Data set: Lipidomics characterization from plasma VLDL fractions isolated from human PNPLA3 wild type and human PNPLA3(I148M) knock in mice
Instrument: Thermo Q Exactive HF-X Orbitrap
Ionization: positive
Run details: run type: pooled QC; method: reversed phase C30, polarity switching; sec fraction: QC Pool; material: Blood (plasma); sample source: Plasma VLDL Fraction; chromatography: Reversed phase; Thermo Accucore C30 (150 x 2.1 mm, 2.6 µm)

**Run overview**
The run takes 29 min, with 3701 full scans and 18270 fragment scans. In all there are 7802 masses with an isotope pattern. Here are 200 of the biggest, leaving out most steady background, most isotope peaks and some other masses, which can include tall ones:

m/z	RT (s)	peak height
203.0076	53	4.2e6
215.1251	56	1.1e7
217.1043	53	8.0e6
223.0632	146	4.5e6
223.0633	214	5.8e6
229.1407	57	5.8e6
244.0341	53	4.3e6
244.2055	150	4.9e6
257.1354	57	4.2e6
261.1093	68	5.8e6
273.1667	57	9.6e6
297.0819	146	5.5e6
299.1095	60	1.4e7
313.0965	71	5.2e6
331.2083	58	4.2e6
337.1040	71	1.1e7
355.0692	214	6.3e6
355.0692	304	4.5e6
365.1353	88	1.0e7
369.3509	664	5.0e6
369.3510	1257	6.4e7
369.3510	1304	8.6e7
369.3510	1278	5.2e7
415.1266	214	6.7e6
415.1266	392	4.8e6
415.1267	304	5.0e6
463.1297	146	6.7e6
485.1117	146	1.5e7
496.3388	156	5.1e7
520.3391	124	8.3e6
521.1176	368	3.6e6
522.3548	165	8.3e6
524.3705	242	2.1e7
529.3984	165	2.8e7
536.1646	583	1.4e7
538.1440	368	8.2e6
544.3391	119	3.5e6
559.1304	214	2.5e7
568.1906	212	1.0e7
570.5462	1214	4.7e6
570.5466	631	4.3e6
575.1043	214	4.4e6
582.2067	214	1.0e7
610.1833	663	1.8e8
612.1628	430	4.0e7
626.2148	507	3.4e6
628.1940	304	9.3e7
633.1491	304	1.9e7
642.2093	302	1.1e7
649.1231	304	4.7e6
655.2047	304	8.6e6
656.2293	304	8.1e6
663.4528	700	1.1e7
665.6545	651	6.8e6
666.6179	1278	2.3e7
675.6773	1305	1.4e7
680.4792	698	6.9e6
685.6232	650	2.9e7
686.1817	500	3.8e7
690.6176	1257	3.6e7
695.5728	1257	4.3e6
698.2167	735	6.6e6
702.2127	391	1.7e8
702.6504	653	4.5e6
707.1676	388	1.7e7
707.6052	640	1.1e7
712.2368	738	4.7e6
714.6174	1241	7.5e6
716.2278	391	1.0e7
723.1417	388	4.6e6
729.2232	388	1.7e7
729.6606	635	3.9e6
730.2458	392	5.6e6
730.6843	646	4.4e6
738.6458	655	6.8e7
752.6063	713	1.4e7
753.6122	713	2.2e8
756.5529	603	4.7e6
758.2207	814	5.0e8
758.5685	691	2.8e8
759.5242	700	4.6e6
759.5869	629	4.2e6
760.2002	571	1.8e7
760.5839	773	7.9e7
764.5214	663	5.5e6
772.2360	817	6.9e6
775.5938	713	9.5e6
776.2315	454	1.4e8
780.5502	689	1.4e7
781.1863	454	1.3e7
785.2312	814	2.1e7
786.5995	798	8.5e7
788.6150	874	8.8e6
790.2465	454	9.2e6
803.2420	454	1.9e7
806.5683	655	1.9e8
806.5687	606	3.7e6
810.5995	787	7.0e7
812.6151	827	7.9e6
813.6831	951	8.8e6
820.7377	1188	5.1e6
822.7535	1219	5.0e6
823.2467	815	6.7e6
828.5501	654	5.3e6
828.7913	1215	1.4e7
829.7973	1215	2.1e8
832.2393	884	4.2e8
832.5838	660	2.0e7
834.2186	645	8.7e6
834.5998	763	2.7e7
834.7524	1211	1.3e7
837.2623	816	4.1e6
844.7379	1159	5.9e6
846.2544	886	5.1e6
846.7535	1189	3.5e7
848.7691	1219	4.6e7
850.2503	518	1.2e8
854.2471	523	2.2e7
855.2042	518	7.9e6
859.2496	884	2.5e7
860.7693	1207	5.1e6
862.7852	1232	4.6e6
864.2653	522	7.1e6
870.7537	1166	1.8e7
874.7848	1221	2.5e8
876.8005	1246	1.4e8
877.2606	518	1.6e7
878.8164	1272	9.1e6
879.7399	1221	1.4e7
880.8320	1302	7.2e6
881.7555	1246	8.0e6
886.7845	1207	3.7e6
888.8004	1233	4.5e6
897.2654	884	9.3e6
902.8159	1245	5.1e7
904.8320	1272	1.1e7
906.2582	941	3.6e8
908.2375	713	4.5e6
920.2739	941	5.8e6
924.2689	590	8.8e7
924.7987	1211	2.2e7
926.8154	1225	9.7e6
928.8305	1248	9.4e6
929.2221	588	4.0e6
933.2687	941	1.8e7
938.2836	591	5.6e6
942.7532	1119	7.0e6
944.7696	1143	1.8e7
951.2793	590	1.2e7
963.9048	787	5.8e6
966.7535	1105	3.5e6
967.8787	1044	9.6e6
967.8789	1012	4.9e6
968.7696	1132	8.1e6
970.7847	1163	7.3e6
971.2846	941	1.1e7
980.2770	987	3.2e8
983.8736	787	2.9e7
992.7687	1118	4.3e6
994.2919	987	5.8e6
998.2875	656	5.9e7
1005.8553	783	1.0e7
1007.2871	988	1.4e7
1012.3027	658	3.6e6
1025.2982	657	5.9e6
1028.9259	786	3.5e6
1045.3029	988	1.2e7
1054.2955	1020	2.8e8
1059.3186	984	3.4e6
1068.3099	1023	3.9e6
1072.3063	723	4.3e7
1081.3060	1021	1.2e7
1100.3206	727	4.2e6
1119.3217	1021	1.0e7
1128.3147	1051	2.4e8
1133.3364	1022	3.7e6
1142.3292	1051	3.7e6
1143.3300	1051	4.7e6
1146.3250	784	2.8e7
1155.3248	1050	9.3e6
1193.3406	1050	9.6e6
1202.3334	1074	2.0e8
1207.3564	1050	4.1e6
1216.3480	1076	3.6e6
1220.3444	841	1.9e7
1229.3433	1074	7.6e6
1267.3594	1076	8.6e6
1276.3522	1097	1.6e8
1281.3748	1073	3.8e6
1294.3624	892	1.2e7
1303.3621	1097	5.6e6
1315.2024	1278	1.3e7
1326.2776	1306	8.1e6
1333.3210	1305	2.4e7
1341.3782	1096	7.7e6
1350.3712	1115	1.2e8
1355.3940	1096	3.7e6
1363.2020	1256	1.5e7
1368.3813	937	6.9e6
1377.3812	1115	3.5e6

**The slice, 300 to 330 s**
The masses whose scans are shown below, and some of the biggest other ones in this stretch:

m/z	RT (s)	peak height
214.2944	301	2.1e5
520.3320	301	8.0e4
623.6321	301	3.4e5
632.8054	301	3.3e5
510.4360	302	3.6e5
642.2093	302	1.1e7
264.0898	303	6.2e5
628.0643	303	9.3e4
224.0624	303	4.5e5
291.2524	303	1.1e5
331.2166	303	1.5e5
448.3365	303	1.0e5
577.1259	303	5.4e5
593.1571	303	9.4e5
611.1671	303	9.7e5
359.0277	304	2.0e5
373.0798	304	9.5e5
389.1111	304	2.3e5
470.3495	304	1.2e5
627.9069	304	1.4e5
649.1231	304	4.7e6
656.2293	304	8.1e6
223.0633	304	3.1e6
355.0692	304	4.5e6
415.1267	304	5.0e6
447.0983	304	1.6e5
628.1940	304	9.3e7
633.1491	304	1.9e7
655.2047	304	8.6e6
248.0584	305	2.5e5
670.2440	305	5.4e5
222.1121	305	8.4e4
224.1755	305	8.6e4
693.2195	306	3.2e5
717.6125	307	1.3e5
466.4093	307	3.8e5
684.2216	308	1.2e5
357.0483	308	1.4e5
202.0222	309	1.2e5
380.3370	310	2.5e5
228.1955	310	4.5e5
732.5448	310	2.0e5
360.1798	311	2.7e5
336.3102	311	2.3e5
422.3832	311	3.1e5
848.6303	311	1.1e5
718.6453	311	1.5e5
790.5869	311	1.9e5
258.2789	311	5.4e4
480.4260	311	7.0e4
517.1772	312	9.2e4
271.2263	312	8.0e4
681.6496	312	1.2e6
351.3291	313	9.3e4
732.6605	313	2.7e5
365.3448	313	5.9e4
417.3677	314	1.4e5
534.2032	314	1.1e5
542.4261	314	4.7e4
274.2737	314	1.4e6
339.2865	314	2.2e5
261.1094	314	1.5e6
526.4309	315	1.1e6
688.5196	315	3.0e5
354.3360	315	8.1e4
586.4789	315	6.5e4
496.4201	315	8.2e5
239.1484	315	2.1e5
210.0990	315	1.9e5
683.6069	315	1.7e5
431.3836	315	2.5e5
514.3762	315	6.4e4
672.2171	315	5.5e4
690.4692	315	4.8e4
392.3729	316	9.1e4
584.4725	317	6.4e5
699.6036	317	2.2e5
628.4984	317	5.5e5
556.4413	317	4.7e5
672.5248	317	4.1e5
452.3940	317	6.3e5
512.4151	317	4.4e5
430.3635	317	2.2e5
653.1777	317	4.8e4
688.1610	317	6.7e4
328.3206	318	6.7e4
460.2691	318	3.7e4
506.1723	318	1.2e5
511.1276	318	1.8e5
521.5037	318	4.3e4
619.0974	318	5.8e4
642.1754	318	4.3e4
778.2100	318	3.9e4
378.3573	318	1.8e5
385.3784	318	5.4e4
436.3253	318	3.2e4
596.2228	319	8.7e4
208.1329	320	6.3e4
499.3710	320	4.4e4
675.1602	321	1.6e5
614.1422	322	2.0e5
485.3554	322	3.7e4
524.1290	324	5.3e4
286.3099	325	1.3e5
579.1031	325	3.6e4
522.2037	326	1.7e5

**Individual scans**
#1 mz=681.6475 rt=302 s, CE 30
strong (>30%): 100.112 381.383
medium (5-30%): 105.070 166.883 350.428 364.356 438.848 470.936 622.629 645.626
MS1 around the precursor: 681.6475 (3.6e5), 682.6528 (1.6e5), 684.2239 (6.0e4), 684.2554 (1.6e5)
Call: Composition C42H85N2O4+; not identified further.

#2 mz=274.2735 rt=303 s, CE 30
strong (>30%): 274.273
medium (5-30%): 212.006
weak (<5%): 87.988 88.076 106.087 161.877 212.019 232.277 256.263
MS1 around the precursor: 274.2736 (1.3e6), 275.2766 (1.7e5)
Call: Composition C16H36NO2+; not identified further.

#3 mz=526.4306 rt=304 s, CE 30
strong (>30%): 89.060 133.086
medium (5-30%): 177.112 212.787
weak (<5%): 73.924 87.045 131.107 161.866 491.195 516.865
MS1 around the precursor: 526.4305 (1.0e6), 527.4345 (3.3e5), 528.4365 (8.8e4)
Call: Ion C27H60NO8+, likely [M+NH4]+ of C27H56O8; structure open. (p = 0.94). Class: Organooxygen compounds.
Chance of each structure for C27H56O8 [M+NH4]+: 0.19 CCCCCCCCCCCCCOCCOCCOCCOCCOCCOCCOCCO; 0.10 CCCCCCCCCCCC(C)OCCOCCOCCOCCOCCOCCOCCO (in silico); 0.71 not listed
Assigned peaks: 87.045 = C4H7O2+

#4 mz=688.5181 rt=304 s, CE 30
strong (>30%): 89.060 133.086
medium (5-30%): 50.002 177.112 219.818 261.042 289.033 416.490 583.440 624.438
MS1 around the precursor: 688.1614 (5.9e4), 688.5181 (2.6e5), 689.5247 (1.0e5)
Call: [M+NH4]+ of C34H70O12; a weak lead is CCCCCCCCCCCCOCCOCCOCCOCCOCCOCCOCCOCCOCCOCCOCCO or something close to it. (p = 0.52). Class: Organooxygen compounds.
Chance of each structure for C34H70O12 [M+NH4]+: 0.39 CCCCCCCCCCCCOCCOCCOCCOCCOCCOCCOCCOCCOCCOCCOCCO; 0.61 not listed
Assigned peaks: 89.060 = C4H9O2+; 133.086 = C6H13O3+; 177.112 = C8H17O4+

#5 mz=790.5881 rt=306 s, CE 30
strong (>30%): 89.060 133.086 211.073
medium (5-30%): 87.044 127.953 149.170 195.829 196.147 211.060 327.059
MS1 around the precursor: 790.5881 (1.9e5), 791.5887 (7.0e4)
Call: Best ion formula, uncertain: C39H84NO14+. (p = 0.58).
Chance of each structure for C39H80O14 [M+NH4]+: 0.29 CCCCCCCCCCCCCOCCOCCOCCOCCOCCOCCOCCOCCOCCOCCOCCOCCOCCO; 0.71 not listed
Assigned peaks: 87.044 = C4H7O2+; 89.060 = C4H9O2+; 133.086 = C6H13O3+; 211.060 = C10H11O5+

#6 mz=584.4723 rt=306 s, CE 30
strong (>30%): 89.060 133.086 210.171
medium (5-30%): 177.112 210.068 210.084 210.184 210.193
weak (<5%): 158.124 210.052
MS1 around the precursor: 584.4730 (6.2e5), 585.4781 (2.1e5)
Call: Best ion formula, uncertain: C30H66NO9+. This spectrum alone may not be enough to confirm it. (p = 0.61).
Chance of each structure for C30H62O9 [M+NH4]+: 0.26 CCCCCCCCCCCCCCOCCOCCOCCOCCOCCOCCOCCOCCO; 0.74 not listed
Assigned peaks: 89.060 = C4H9O2+; 133.086 = C6H13O3+; 177.112 = C8H17O4+

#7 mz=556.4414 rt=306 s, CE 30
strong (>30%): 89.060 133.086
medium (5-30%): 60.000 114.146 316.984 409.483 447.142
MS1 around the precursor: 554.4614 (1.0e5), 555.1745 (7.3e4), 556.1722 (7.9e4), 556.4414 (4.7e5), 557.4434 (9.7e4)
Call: Ion C28H62NO9+, likely [M+NH4]+ of C28H58O9; structure open. (p = 0.74). Class: Organooxygen compounds.
Chance of each structure for C28H58O9 [M+NH4]+: 0.46 Octaethylene glycol monododecyl ether, CCCCCCCCCCCCOCCOCCOCCOCCOCCOCCOCCOCCO; 0.13 CCCCCCOCCOCCOCCOCCOCCOCCOCCOCCOCCCCCC; 0.08 CCCCCCCOCCOCCOCCOCCOCCOCCOCCOCCOCCCCC; 0.33 not listed
Assigned peaks: 89.060 = C4H9O2+; 133.086 = C6H13O3+

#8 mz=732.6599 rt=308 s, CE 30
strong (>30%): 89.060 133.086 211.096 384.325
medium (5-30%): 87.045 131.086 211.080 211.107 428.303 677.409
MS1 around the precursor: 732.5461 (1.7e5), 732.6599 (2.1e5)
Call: Fragments with one fitting formula: 133.086 C6H13O3+, 131.086 C10H11+, 89.060 C4H9O2+, 87.045 C4H7O2+. Often a marker: 133.086 (polyethylene glycol unit), 89.060 (polyethylene glycol unit); isomers are possible. No formula scored well. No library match.

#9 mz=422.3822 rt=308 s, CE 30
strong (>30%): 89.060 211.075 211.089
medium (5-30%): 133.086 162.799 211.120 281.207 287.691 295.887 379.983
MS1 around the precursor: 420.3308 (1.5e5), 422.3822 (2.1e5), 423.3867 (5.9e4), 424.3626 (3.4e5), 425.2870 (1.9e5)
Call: Fragments with one fitting formula: 133.086 C6H13O3+, 89.060 C4H9O2+. Often a marker: 133.086 (polyethylene glycol unit), 89.060 (polyethylene glycol unit); isomers are possible. No formula scored well. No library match.

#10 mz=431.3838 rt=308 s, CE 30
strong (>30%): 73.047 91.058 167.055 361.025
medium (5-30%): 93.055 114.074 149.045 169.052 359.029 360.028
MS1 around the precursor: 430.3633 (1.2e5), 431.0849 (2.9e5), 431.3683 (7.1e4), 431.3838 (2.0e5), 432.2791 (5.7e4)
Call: Fragments with one fitting formula: 149.045 C5H9O5+, 93.055 C3H9O3+. No formula scored well. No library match. The spectrum may be mixed.

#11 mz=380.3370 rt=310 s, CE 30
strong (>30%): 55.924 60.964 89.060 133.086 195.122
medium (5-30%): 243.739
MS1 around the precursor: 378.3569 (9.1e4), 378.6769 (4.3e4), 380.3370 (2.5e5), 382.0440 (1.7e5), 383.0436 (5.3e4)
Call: Likely 3,6,9,12-Tetraoxatetracosan-1-ol, CCCCCCCCCCCCOCCOCCOCCOCCO or a close isomer (C20H42O5, [M+NH4]+). (p = 0.79). Class: Organooxygen compounds.
Chance of each structure for C20H42O5 [M+NH4]+: 0.33 3,6,9,12-Tetraoxatetracosan-1-ol, CCCCCCCCCCCCOCCOCCOCCOCCO; 0.09 2-[2-[2-(2-dodecan-2-yloxyethoxy)ethoxy]ethoxy]ethanol, CCCCCCCCCCC(C)OCCOCCOCCOCCO; 0.06 2-[2-[2-(2-dodecan-3-yloxyethoxy)ethoxy]ethoxy]ethanol, CCCCCCCCCC(CC)OCCOCCOCCOCCO; 0.52 not listed
Assigned peaks: 195.122 = C8H19O5+

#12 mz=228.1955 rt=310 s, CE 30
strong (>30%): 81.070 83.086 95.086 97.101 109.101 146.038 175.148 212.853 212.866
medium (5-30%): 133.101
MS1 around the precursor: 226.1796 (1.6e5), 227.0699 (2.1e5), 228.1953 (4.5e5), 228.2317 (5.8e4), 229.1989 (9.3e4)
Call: Composition C13H26NO2+; not identified further. (p = 1.00).
Assigned peaks: 81.070 = C6H9+; 83.086 = C6H11+; 95.086 = C7H11+; 97.101 = C7H13+; 109.101 = C8H13+; 133.101 = C10H13+; 175.148 = C13H19+ loss of 2 H2O + NH3

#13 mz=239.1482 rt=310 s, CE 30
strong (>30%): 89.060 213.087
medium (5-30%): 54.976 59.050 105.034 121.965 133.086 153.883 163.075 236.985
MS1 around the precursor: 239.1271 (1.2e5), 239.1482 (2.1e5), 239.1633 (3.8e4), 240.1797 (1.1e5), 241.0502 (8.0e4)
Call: Ion C10H23O6+, likely [M+H]+ of C10H22O6; structure open. (p = 0.96). Class: Organooxygen compounds.
Assigned peaks: 59.050 = C3H7O+; 89.060 = C4H9O2+; 105.034 = C7H5O+; 133.086 = C6H13O3+

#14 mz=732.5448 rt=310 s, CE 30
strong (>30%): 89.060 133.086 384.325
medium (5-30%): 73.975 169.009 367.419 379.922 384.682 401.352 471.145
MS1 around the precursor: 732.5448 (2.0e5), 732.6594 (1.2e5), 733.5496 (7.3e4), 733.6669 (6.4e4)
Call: Best ion formula, uncertain: C36H78NO13+. A better scan would help confirm this. (p = 0.70).
Assigned peaks: 89.060 = C4H9O2+; 133.086 = C6H13O3+; 384.325 = C26H42NO+

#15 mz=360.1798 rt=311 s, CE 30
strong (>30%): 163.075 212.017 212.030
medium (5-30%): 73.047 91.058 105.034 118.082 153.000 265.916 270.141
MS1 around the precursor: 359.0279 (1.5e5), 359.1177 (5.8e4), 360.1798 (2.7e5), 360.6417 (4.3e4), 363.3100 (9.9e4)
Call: Best ion formula, uncertain: C20H26NO5+. Some main peaks are unassigned, so the spectrum may be mixed.

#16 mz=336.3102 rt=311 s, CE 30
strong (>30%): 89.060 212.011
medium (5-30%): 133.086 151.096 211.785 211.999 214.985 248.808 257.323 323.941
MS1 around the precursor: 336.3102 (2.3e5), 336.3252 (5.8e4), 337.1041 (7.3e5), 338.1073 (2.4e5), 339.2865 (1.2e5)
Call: Best ion formula, uncertain: C18H42NO4+. A better scan would help confirm this. Some main peaks are unassigned, so the spectrum may be mixed.

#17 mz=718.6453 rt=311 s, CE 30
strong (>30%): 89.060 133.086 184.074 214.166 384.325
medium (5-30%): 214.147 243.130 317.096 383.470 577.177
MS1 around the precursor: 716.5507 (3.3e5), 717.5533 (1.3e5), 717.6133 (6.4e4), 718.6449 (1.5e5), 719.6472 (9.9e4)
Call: Fragments with one fitting formula: 133.086 C6H13O3+, 89.060 C4H9O2+. Often a marker: 133.086 (polyethylene glycol unit), 89.060 (polyethylene glycol unit); isomers are possible. No formula scored well. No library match.

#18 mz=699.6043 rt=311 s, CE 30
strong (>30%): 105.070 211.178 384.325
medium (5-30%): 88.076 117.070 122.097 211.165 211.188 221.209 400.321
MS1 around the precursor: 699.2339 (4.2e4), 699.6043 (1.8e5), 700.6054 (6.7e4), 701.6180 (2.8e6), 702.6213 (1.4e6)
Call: Fragments with one fitting formula: 122.097 C8H12N+, 117.070 C9H9+, 105.070 C8H9+, 88.076 C4H10NO+. No formula scored well. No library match.

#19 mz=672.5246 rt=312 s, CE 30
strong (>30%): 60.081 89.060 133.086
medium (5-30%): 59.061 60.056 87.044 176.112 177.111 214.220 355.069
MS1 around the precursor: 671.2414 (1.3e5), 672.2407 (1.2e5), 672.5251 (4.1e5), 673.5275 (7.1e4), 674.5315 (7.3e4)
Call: Composition C34H74NO11+; not identified further. (p = 0.99). Class: Organooxygen compounds.
Assigned peaks: 87.044 = C4H7O2+; 89.060 = C4H9O2+; 133.086 = C6H13O3+; 177.111 = C8H17O4+

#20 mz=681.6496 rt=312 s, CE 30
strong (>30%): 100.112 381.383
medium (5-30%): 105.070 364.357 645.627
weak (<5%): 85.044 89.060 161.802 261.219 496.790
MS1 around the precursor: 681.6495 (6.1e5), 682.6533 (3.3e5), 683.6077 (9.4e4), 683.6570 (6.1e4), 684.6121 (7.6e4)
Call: Composition C42H85N2O4+; not identified further.

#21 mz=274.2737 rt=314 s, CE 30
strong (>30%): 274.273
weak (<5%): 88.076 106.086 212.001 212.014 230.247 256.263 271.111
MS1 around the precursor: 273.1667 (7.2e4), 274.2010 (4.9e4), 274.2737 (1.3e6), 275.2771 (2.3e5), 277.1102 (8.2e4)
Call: Composition C16H36NO2+; not identified further. (p = 1.00).
Assigned peaks: 230.247 = C14H32NO+ loss of C2H4O; 256.263 = C16H34NO+ loss of H2O; 274.273 = precursor

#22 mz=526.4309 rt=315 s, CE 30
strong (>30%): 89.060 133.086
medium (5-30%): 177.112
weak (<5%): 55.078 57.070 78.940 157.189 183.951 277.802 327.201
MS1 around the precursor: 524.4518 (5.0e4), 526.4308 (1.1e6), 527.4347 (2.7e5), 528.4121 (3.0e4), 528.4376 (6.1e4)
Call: Ion C27H60NO8+, likely [M+NH4]+ of C27H56O8; structure open. (p = 0.96). Class: Organooxygen compounds.
Chance of each structure for C27H56O8 [M+NH4]+: 0.19 CCCCCCCCCCCCCOCCOCCOCCOCCOCCOCCOCCO; 0.10 CCCCCCCCCCCC(C)OCCOCCOCCOCCOCCOCCOCCO (in silico); 0.71 not listed

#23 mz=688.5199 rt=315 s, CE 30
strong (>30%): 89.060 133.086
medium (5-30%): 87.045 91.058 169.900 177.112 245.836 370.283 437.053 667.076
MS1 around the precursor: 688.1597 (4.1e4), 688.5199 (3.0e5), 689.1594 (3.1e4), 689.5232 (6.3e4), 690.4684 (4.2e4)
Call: Ion C34H74NO12+, likely [M+NH4]+ of C34H70O12; structure open. (p = 0.84). Class: Organooxygen compounds.
Chance of each structure for C34H70O12 [M+NH4]+: 0.18 CCCCCCCCCCCCOCCOCCOCCOCCOCCOCCOCCOCCOCCOCCOCCO; 0.04 CCCCCCCCCCC(C)OCCOCCOCCOCCOCCOCCOCCOCCOCCOCCOCCO (in silico); 0.78 not listed
Assigned peaks: 87.045 = C4H7O2+; 89.060 = C4H9O2+; 133.086 = C6H13O3+; 177.112 = C8H17O4+

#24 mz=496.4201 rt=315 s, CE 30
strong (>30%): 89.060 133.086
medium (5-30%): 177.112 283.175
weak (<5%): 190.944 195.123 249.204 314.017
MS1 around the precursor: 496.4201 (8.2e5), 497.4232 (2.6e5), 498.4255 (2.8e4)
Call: Ion C26H58NO7+, likely [M+NH4]+ of C26H54O7; structure open. (p = 0.90). Class: Organooxygen compounds.
Assigned peaks: 195.123 = C8H19O5+; 283.175 = C12H27O7+

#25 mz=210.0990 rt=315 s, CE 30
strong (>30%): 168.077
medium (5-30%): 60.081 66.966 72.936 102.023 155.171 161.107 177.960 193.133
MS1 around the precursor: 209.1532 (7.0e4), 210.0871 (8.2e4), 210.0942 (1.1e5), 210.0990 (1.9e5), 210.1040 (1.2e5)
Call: Fragments with one fitting formula: 168.077 C7H10N3O2+, 161.107 C10H13N2+, 60.081 C3H10N+. No formula scored well. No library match. The spectrum may be mixed.

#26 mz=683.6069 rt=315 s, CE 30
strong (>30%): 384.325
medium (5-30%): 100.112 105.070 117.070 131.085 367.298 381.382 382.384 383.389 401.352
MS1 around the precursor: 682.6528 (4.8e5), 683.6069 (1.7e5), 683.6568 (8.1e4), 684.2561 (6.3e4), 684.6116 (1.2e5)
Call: Fragments with one fitting formula: 131.085 C10H11+, 117.070 C9H9+, 105.070 C8H9+, 100.112 C6H14N+. No formula scored well. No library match.

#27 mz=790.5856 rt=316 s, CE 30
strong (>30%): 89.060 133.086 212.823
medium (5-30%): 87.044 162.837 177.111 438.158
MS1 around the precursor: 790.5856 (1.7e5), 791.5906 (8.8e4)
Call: Best ion formula, uncertain: C39H84NO14+. (p = 0.58).
Chance of each structure for C39H80O14 [M+NH4]+: 0.31 CCCCCCCCCCCCCOCCOCCOCCOCCOCCOCCOCCOCCOCCOCCOCCOCCOCCO; 0.69 not listed
Assigned peaks: 87.044 = C4H7O2+; 89.060 = C4H9O2+; 133.086 = C6H13O3+; 177.111 = C8H17O4+

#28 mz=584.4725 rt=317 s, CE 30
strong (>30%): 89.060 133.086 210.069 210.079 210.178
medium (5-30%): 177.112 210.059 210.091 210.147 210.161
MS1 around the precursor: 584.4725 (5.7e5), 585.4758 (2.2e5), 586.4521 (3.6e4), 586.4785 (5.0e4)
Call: Best ion formula, uncertain: C30H66NO9+. (p = 0.69).
Chance of each structure for C30H62O9 [M+NH4]+: 0.38 CCCCCCCCCCCCCCOCCOCCOCCOCCOCCOCCOCCOCCO; 0.62 not listed
Assigned peaks: 89.060 = C4H9O2+; 133.086 = C6H13O3+; 177.112 = C8H17O4+

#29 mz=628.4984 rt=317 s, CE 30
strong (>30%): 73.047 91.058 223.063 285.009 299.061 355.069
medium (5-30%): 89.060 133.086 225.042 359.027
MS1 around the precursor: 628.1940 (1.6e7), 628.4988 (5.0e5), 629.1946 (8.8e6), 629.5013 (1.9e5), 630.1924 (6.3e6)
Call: Reads as siloxane background ion. (p = 0.95) The spectrum may be mixed.

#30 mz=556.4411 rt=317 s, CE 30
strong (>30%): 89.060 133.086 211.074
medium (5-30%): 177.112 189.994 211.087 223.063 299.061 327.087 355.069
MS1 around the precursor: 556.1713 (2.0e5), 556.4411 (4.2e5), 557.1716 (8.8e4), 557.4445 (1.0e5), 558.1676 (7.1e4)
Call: [M+NH4]+ of C28H58O9; a weak lead is Octaethylene glycol monododecyl ether, CCCCCCCCCCCCOCCOCCOCCOCCOCCOCCOCCOCCO or something close to it. (p = 0.53). Class: Organooxygen compounds.
Chance of each structure for C28H58O9 [M+NH4]+: 0.39 Octaethylene glycol monododecyl ether, CCCCCCCCCCCCOCCOCCOCCOCCOCCOCCOCCOCCO; 0.12 CCCCCCOCCOCCOCCOCCOCCOCCOCCOCCOCCCCCC; 0.09 CCCCCCCOCCOCCOCCOCCOCCOCCOCCOCCOCCCCC; 0.40 not listed
Assigned peaks: 89.060 = C4H9O2+; 133.086 = C6H13O3+; 177.112 = C8H17O4+

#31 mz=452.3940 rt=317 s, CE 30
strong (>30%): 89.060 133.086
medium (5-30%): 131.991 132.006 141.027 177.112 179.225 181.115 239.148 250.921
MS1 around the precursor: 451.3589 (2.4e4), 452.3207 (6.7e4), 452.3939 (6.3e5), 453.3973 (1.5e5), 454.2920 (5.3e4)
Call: [M+NH4]+ of C24H50O6; a weak lead is CCCCCCCCCCCCCCOCCOCCOCCOCCOCCO or something close to it. (p = 0.52). Class: Organooxygen compounds.
Chance of each structure for C24H50O6 [M+NH4]+: 0.42 CCCCCCCCCCCCCCOCCOCCOCCOCCOCCO; 0.58 not listed
Assigned peaks: 239.148 = C10H23O6+

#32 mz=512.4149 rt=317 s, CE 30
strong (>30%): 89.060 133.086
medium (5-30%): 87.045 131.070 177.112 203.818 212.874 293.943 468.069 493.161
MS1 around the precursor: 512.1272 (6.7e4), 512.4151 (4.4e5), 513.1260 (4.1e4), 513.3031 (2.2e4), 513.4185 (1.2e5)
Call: [M+NH4]+ of C26H54O8; a weak lead is Dodecylheptaglycol, CCCCCCCCCCCCOCCOCCOCCOCCOCCOCCOCCO or something close to it. (p = 0.52). Class: Organooxygen compounds.
Chance of each structure for C26H54O8 [M+NH4]+: 0.34 Dodecylheptaglycol, CCCCCCCCCCCCOCCOCCOCCOCCOCCOCCOCCO; 0.66 not listed
Assigned peaks: 87.045 = C4H7O2+; 89.060 = C4H9O2+; 131.070 = C6H11O3+; 133.086 = C6H13O3+; 177.112 = C8H17O4+

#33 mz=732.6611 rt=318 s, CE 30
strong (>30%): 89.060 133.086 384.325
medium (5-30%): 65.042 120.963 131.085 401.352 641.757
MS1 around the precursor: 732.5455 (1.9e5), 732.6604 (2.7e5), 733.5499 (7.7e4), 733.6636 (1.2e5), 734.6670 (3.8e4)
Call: Fragments with one fitting formula: 133.086 C6H13O3+, 131.085 C10H11+, 89.060 C4H9O2+. Often a marker: 133.086 (polyethylene glycol unit), 89.060 (polyethylene glycol unit); isomers are possible. No formula scored well. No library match.

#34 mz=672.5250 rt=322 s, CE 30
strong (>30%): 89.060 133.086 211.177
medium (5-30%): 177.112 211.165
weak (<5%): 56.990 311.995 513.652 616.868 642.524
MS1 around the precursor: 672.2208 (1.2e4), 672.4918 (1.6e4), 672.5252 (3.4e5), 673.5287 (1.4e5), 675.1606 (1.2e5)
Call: Ion C34H74NO11+, likely [M+NH4]+ of C34H70O11; structure open. (p = 0.86). Class: Organooxygen compounds. A better scan would help confirm this.
Chance of each structure for C34H70O11 [M+NH4]+: 0.25 CCCCCCCCCCCCCCOCCOCCOCCOCCOCCOCCOCCOCCOCCOCCO; 0.05 CCCCCCCCCCCCC(C)OCCOCCOCCOCCOCCOCCOCCOCCOCCOCCO (in silico); 0.70 not listed
Assigned peaks: 89.060 = C4H9O2+; 133.086 = C6H13O3+; 177.112 = C8H17O4+

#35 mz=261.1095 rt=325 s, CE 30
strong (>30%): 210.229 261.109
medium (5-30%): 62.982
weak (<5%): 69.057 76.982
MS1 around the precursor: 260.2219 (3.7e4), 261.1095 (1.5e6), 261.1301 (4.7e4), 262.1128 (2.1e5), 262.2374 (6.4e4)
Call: Composition C13H18NaO4+; not identified further. This ion alone may not settle the call.

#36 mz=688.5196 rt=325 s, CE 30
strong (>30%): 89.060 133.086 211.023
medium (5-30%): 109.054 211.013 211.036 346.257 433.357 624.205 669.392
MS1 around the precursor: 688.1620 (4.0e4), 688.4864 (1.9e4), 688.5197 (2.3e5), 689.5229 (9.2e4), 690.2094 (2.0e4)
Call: Ion C34H74NO12+, likely [M+NH4]+ of C34H70O12; structure open. (p = 0.74).
Chance of each structure for C34H70O12 [M+NH4]+: 0.36 CCCCCCCCCCCCOCCOCCOCCOCCOCCOCCOCCOCCOCCOCCOCCO; 0.64 not listed
Assigned peaks: 89.060 = C4H9O2+; 133.086 = C6H13O3+

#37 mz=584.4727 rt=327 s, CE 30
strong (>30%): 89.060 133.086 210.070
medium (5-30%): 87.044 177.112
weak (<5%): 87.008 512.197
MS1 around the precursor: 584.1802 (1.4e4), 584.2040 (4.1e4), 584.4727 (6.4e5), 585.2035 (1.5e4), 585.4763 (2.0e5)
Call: [M+NH4]+ of C30H62O9; a weak lead is CCCCCCCCCCCCCCOCCOCCOCCOCCOCCOCCOCCOCCO or something close to it. (p = 0.51). Class: Organooxygen compounds.
Chance of each structure for C30H62O9 [M+NH4]+: 0.44 CCCCCCCCCCCCCCOCCOCCOCCOCCOCCOCCOCCOCCO; 0.56 not listed
Assigned peaks: 87.008 = C3H3O3+; 87.044 = C4H7O2+; 89.060 = C4H9O2+; 133.086 = C6H13O3+; 177.112 = C8H17O4+

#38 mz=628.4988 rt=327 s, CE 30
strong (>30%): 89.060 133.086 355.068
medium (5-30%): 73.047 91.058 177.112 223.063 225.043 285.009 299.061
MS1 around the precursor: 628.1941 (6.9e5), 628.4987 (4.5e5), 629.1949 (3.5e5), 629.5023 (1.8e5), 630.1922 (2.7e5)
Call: Reads as siloxane background ion. (p = 0.95) The spectrum may be mixed.

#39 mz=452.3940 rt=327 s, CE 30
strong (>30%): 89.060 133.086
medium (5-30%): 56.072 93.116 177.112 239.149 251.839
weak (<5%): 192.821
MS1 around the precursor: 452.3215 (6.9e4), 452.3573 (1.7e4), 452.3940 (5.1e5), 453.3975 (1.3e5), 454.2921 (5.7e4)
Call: [M+NH4]+ of C24H50O6; a weak lead is CCCCCCCCCCCCCCOCCOCCOCCOCCOCCO or something close to it. (p = 0.52). Class: Organooxygen compounds.
Chance of each structure for C24H50O6 [M+NH4]+: 0.42 CCCCCCCCCCCCCCOCCOCCOCCOCCOCCO; 0.58 not listed
Assigned peaks: 239.149 = C10H23O6+

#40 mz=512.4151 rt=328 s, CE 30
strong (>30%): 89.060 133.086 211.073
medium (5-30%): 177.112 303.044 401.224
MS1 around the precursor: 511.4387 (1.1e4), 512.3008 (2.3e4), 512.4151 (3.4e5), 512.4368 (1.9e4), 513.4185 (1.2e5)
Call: [M+NH4]+ of C26H54O8; a weak lead is Dodecylheptaglycol, CCCCCCCCCCCCOCCOCCOCCOCCOCCOCCOCCO or something close to it. (p = 0.51). Class: Organooxygen compounds.
Chance of each structure for C26H54O8 [M+NH4]+: 0.33 Dodecylheptaglycol, CCCCCCCCCCCCOCCOCCOCCOCCOCCOCCOCCO; 0.67 not listed
Assigned peaks: 89.060 = C4H9O2+; 133.086 = C6H13O3+; 177.112 = C8H17O4+

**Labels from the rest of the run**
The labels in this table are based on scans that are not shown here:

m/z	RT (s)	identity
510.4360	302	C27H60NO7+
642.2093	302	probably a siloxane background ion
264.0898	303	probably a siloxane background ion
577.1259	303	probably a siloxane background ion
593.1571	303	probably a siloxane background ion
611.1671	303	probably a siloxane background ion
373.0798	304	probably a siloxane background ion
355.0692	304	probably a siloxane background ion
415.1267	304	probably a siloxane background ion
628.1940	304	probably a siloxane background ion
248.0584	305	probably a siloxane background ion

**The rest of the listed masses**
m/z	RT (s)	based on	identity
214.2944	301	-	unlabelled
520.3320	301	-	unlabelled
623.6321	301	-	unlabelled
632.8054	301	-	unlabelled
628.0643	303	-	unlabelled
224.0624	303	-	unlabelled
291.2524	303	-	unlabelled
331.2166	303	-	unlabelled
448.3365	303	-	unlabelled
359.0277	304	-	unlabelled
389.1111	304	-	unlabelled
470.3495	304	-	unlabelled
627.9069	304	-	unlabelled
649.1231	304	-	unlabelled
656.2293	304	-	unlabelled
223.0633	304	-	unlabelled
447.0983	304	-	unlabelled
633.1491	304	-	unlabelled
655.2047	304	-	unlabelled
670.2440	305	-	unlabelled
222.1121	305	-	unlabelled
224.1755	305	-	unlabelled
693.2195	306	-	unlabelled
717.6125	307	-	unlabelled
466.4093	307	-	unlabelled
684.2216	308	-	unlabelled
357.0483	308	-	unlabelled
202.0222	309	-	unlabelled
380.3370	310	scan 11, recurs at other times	likely 3,6,9,12-Tetraoxatetracosan-1-ol or an isomer, C20H42O5 [M+NH4]+, usually a lab contaminant (perhaps background, or a peak's tail)
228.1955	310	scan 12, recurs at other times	C13H26NO2+ (perhaps background, or a peak's tail)
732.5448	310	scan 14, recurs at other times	tentatively C36H78NO13+ (perhaps background, or a peak's tail)
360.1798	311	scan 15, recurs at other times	tentatively C20H26NO5+ (the spectrum may be mixed) (perhaps background, or a peak's tail)
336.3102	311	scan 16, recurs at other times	tentatively C18H42NO4+ (the spectrum may be mixed) (perhaps background, or a peak's tail)
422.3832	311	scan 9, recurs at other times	unlabelled (perhaps background, or a peak's tail)
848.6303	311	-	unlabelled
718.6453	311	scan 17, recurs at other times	unlabelled (perhaps background, or a peak's tail)
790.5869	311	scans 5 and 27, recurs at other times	tentatively C39H84NO14+ (perhaps background, or a peak's tail)
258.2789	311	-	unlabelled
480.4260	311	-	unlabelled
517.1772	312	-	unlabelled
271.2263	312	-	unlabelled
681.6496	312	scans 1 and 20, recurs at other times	probably C42H85N2O4+ (perhaps background, or a peak's tail)
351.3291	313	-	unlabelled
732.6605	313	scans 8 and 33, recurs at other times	unlabelled (perhaps background, or a peak's tail)
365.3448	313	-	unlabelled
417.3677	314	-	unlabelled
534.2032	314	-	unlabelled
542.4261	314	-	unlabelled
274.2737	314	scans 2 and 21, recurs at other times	probably C16H36NO2+ (perhaps background, or a peak's tail)
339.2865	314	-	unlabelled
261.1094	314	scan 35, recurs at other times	probably C13H18NaO4+ (perhaps background, or a peak's tail)
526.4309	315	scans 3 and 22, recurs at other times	probably C27H56O8 [M+NH4]+ (perhaps background, or a peak's tail)
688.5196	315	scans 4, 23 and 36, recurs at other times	tentatively CCCCCCCCCCCCOCCOCCOCCOCCOCCOCCOCCOCCOCCOCCOCCO or an isomer, C34H70O12 [M+NH4]+, usually a lab contaminant (perhaps background, or a peak's tail)
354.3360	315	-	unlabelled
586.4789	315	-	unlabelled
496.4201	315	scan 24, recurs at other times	probably C26H54O7 [M+NH4]+ (perhaps background, or a peak's tail)
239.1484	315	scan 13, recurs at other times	probably C10H22O6 [M+H]+ (perhaps background, or a peak's tail)
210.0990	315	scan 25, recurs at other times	unlabelled (perhaps background, or a peak's tail)
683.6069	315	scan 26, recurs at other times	unlabelled (perhaps background, or a peak's tail)
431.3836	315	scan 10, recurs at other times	unlabelled (perhaps background, or a peak's tail)
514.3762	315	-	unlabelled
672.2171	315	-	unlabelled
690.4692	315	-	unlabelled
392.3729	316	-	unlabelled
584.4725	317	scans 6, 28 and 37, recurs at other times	tentatively CCCCCCCCCCCCCCOCCOCCOCCOCCOCCOCCOCCOCCO or an isomer, C30H62O9 [M+NH4]+, usually a lab contaminant (perhaps background, or a peak's tail)
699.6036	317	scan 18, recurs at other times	unlabelled (perhaps background, or a peak's tail)
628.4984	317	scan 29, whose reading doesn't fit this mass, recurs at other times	unlabelled (perhaps background, or a peak's tail)
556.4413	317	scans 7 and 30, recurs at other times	tentatively Octaethylene glycol monododecyl ether or an isomer, C28H58O9 [M+NH4]+, usually a lab contaminant (perhaps background, or a peak's tail)
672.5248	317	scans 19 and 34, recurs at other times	probably C34H70O11 [M+NH4]+ (perhaps background, or a peak's tail)
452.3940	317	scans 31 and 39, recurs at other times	tentatively CCCCCCCCCCCCCCOCCOCCOCCOCCOCCO or an isomer, C24H50O6 [M+NH4]+, usually a lab contaminant (perhaps background, or a peak's tail)
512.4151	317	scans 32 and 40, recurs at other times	tentatively Dodecylheptaglycol or an isomer, C26H54O8 [M+NH4]+, usually a lab contaminant (perhaps background, or a peak's tail)
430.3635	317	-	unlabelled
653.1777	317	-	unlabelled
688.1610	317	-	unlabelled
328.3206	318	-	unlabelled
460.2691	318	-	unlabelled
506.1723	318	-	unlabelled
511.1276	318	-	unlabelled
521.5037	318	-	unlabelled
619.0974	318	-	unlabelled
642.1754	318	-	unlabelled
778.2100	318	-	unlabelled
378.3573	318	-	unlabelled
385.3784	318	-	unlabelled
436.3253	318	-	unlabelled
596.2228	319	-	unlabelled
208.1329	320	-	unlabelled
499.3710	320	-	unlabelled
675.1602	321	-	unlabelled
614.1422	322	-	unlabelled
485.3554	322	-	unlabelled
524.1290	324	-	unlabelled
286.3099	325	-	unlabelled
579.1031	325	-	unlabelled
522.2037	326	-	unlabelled